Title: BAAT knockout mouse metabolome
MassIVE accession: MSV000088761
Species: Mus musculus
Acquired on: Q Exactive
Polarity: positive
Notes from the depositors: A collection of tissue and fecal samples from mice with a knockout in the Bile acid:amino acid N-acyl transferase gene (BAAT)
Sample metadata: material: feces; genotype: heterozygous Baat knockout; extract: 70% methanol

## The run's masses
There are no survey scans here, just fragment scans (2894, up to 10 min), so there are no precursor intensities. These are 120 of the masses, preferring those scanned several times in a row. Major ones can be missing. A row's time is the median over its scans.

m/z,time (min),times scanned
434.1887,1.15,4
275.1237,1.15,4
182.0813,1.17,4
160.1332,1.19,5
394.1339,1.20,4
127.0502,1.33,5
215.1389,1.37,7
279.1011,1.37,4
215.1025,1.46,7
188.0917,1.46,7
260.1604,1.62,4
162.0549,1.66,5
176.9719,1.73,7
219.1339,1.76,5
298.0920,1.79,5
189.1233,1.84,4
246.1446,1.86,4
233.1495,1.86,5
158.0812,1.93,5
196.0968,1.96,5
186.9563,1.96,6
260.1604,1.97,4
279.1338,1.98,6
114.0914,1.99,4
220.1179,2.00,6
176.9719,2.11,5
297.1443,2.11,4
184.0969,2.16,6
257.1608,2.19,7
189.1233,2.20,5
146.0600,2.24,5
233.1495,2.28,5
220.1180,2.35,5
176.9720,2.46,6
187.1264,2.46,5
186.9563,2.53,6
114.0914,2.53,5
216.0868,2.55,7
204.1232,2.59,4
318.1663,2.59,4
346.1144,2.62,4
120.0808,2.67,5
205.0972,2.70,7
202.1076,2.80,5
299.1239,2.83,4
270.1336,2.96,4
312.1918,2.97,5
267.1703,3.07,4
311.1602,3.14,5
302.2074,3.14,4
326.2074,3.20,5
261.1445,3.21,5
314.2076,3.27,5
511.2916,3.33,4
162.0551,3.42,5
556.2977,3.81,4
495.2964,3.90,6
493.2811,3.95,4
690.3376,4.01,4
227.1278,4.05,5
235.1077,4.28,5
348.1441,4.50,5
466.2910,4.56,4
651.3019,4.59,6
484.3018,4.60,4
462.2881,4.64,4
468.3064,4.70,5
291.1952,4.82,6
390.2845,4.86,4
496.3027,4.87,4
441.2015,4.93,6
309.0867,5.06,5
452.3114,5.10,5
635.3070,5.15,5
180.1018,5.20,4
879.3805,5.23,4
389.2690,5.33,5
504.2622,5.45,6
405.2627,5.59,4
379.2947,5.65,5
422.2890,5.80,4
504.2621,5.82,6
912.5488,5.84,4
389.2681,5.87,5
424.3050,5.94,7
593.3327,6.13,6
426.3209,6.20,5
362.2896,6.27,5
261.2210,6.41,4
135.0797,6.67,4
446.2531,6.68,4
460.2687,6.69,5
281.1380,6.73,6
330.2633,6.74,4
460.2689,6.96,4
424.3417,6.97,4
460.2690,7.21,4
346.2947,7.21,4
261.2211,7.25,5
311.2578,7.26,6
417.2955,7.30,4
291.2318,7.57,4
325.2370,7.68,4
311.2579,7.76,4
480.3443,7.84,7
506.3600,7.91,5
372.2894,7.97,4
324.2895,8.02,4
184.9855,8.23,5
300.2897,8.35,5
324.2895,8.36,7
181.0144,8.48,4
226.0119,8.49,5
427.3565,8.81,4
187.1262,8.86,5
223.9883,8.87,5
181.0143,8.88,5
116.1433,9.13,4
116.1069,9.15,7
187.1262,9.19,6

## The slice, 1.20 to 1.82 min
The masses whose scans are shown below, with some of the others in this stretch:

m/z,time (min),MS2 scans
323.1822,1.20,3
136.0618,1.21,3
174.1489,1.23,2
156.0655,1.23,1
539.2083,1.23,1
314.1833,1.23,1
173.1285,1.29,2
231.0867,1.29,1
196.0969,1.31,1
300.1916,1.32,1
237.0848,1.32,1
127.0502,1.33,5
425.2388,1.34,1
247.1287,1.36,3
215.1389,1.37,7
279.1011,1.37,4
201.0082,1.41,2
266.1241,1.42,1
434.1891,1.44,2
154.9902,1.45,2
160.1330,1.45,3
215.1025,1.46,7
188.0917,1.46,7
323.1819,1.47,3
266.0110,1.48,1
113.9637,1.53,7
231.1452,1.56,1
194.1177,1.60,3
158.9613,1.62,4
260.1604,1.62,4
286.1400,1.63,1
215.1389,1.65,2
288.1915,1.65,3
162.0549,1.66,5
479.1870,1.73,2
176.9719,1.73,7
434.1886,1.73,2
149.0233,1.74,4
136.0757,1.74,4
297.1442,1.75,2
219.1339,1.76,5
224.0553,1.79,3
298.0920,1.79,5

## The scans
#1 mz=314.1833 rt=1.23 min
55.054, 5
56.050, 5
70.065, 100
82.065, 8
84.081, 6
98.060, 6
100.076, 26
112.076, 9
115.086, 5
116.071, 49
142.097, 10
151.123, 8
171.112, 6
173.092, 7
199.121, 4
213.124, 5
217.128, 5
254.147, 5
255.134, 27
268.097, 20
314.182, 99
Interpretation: Ion formula probably C16H25N3NaO2+. Another ion of the same compound would help confirm this.

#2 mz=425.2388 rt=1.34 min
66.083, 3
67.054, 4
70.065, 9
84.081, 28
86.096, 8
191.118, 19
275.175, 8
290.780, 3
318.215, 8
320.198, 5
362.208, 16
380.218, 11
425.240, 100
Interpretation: Mass differences fit CH3NO to 380.218. Peaks explained: 362.208 C19H28N3O4+, 191.118 C11H15N2O+, 84.081 C5H10N+. Likely formula C20H32N4O6 ([M+H]+, ion C20H33N4O6+). Class: Carboxylic acids and derivatives.

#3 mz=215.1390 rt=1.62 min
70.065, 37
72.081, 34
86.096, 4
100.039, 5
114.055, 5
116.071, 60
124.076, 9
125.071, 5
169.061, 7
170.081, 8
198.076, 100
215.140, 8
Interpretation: Assigned product ions: 116.071 C5H10NO2+, 70.065 C4H8N+. Likely formula C10H18N2O3 ([M+H]+, ion C10H19N2O3+).
Chance of each structure for C10H18N2O3 [M+H]+:
- Valylproline, CC(C)C(N)C(=O)N1CCCC1C(=O)O, p=0.26
- not listed, p=0.74

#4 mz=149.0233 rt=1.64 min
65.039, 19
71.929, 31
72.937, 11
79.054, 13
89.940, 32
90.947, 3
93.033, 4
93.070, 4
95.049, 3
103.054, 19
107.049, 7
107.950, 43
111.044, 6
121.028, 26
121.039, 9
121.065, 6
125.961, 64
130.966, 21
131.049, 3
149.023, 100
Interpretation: Reads as inorganic or metal-containing ion.

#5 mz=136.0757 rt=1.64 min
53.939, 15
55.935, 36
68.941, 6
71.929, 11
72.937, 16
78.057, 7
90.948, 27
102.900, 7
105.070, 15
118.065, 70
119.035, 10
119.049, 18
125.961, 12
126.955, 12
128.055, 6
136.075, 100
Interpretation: Mass differences fit NH3 to 119.049, H2O to 118.065. Peaks explained: 119.049 C8H7O+, 118.065 C8H8N+. Composition C8H10NO+; not identified further.

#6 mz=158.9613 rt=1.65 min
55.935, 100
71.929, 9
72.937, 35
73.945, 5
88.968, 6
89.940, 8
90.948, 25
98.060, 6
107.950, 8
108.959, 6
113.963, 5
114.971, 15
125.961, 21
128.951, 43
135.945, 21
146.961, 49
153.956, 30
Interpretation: Reads as salt cluster ion.

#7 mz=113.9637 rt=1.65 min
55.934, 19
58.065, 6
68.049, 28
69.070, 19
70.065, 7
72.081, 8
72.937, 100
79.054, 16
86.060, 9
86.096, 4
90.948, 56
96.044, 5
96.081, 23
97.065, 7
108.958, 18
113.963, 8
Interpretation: Probably not a sample metabolite as such: iron adduct ion, FeC2H4NO+.

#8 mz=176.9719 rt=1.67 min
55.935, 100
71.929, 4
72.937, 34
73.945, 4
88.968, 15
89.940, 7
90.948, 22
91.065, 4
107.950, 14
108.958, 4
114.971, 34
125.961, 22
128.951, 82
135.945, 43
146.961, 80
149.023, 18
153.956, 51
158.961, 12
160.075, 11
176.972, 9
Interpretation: Reads as inorganic or metal-containing ion.

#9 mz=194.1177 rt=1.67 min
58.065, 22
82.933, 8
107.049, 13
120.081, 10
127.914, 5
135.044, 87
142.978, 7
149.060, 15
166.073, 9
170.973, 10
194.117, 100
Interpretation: Mass differences fit C2H7N to 149.060, C3H9N to 135.044. Peaks explained: 135.044 C8H7O2+, 58.065 C3H8N+. [M]+ of C11H16NO2; best candidate, uncertain: (4-carboxyphenyl)methyl-trimethylazanium, C[N+](C)(C)Cc1ccc(C(=O)O)cc1.
Chance of each structure for C11H16NO2 [M]+:
- (4-carboxyphenyl)methyl-trimethylazanium, C[N+](C)(C)Cc1ccc(C(=O)O)cc1, p=0.54
- (3-carboxyphenyl)methyl-trimethylazanium, C[N+](C)(C)Cc1cccc(C(=O)O)c1, p=0.06
- not listed, p=0.40

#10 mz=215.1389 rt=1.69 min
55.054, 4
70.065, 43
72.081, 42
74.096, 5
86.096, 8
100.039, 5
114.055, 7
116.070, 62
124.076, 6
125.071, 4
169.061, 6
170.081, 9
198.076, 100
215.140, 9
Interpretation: Fragment formulas: 170.081 C8H12NO3+, 116.070 C5H10NO2+, 72.081 C4H10N+, 70.065 C4H8N+. Likely formula C10H18N2O3 ([M+H]+, ion C10H19N2O3+). Class: Carboxylic acids and derivatives.
Chance of each structure for C10H18N2O3 [M+H]+:
- Valylproline, CC(C)C(N)C(=O)N1CCCC1C(=O)O, p=0.26
- not listed, p=0.74

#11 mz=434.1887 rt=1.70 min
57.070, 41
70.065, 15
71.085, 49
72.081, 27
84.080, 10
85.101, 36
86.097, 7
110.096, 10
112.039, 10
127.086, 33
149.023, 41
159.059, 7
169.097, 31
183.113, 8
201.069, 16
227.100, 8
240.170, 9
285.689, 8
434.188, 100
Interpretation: Likely formula C17H31N5O4S2 ([M+H]+, ion C17H32N5O4S2+). A better scan would help confirm this.

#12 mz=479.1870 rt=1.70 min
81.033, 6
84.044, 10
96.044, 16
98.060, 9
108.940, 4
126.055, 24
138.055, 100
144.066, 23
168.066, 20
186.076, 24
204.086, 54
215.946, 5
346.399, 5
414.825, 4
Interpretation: Assigned ions: 204.086 C8H14NO5+, 186.076 C8H12NO4+, 168.066 C8H10NO3+, 144.066 C6H10NO3+, 138.055 C7H8NO2+, 126.055 C6H8NO2+. [M+H-H2O]+ of C19H32N2O13; probably (NAG)(NAM)-None, CC(=O)NC1C(OC2C(CO)OC(O)C(NC(C)=O)C2OC(C)C(=O)O)OC(CO)C(O)C1O or a near isomer. Class: Organooxygen compounds.
Chance of each structure:
- (NAG)(NAM)-None, CC(=O)NC1C(OC2C(CO)OC(O)C(NC(C)=O)C2OC(C)C(=O)O)OC(CO)C(O)C1O as [M+H-H2O]+, p=0.48
- (NAG)(anNAM)-None, CC(=O)NC1C(OC2C3COC(O3)C(NC(C)=O)C2OC(C)C(=O)O)OC(CO)C(O)C1O as [M+H]+, p=0.07
- beta-MurNAc-(1->4)-GlcpNAc, CC(=O)NC1C(O)OC(CO)C(OC2OC(CO)C(O)C(OC(C)C(=O)O)C2NC(C)=O)C1O as [M+H-H2O]+, p=0.07
- CC(=O)NC1C(OC(=O)C(C)OC2C(O)C(CO)OC(O)C2NC(C)=O)OC(CO)C(O)C1O as [M+H-H2O]+, p=0.03
- not listed, p=0.35

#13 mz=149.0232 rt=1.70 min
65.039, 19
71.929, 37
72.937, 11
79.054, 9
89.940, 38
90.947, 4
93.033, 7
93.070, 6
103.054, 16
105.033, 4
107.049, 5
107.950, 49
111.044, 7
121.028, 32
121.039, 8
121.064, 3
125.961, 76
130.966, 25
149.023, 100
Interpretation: Reads as inorganic or metal-containing ion.

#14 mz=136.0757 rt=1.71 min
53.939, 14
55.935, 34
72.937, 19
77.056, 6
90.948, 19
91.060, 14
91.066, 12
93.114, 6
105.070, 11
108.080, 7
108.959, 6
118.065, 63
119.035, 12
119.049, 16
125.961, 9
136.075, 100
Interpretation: Mass differences fit NH3 to 119.049, H2O to 118.065, CO to 108.080. Fragment formulas: 119.049 C8H7O+, 118.065 C8H8N+, 108.080 C7H10N+. Composition C8H10NO+; not identified further.

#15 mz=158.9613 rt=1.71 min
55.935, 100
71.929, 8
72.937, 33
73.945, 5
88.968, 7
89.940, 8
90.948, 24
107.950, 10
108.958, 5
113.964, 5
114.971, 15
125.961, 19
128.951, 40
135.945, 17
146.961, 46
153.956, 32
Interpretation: Reads as salt cluster ion.

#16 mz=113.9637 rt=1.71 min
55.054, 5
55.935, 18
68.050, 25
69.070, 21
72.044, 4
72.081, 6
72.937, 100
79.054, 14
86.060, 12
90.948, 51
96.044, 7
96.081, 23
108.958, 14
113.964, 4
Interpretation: Probably not a sample metabolite as such: iron adduct ion, FeC2H4NO+.

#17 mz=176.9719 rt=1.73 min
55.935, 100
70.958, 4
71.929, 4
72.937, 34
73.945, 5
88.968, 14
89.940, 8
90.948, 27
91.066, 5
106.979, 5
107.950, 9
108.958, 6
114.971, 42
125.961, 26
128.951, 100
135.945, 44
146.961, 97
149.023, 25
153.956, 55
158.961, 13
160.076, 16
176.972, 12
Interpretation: Reads as inorganic or metal-containing ion.

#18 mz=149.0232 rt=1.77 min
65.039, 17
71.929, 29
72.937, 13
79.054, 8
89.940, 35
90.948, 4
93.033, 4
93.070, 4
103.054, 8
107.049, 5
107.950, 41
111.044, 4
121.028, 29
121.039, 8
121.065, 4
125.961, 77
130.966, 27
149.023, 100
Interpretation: Reads as inorganic or metal-containing ion.

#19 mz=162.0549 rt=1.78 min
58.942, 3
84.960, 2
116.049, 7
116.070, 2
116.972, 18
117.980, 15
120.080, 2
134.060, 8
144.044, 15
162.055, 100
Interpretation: Mass differences fit H2O to 144.044, CO to 134.060, CH2O2 to 116.049. Peaks explained: 144.044 C9H6NO+, 134.060 C8H8NO+, 116.049 C8H6N+. Likely formula C9H7NO2 ([M+H]+, ion C9H8NO2+).

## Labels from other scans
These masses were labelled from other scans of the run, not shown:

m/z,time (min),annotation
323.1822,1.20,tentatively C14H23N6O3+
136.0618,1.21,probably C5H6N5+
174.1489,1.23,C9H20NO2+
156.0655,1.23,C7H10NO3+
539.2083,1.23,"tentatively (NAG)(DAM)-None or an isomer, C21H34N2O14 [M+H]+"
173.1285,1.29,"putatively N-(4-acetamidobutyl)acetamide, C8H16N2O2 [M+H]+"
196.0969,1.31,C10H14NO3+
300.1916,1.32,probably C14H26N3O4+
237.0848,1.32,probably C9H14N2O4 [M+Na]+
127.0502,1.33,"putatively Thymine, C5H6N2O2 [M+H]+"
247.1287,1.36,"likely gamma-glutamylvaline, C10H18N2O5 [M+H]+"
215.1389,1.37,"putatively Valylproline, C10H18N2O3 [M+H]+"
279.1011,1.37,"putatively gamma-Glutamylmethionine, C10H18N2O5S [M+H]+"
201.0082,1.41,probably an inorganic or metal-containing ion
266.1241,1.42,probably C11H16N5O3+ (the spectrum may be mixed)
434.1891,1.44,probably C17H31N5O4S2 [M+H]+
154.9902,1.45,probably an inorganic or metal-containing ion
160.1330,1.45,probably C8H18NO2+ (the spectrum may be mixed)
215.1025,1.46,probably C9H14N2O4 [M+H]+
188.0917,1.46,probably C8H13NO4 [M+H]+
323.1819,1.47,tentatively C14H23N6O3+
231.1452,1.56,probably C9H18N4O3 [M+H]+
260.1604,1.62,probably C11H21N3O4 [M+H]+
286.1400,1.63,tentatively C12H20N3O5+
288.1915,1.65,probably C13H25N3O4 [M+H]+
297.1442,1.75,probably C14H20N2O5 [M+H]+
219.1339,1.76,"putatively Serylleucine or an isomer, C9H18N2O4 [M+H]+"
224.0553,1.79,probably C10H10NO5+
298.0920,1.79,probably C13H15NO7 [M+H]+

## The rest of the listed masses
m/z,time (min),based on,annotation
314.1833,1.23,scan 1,tentatively C16H25N3NaO2+
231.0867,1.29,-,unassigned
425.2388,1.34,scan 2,probably C20H32N4O6 [M+H]+
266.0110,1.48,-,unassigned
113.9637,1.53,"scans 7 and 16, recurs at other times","probably an iron adduct ion (perhaps background, or a peak's tail)"
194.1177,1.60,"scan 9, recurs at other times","tentatively (4-carboxyphenyl)methyl-trimethylazanium, C11H16NO2 [M]+, usually a lab contaminant (perhaps background, or a peak's tail)"
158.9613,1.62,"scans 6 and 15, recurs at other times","probably a salt cluster ion (perhaps background, or a peak's tail)"
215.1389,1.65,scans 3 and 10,probably C10H18N2O3 [M+H]+
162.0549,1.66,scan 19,probably C9H7NO2 [M+H]+
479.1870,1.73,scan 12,"likely (NAG)(NAM)-None or an isomer, C19H32N2O13 [M+H-H2O]+"
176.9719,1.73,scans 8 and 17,probably an inorganic or metal-containing ion
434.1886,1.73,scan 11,probably C17H31N5O4S2 [M+H]+
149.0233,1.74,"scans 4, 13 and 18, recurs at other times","probably an inorganic or metal-containing ion (perhaps background, or a peak's tail)"
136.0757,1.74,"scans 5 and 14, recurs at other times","probably C8H10NO+ (perhaps background, or a peak's tail)"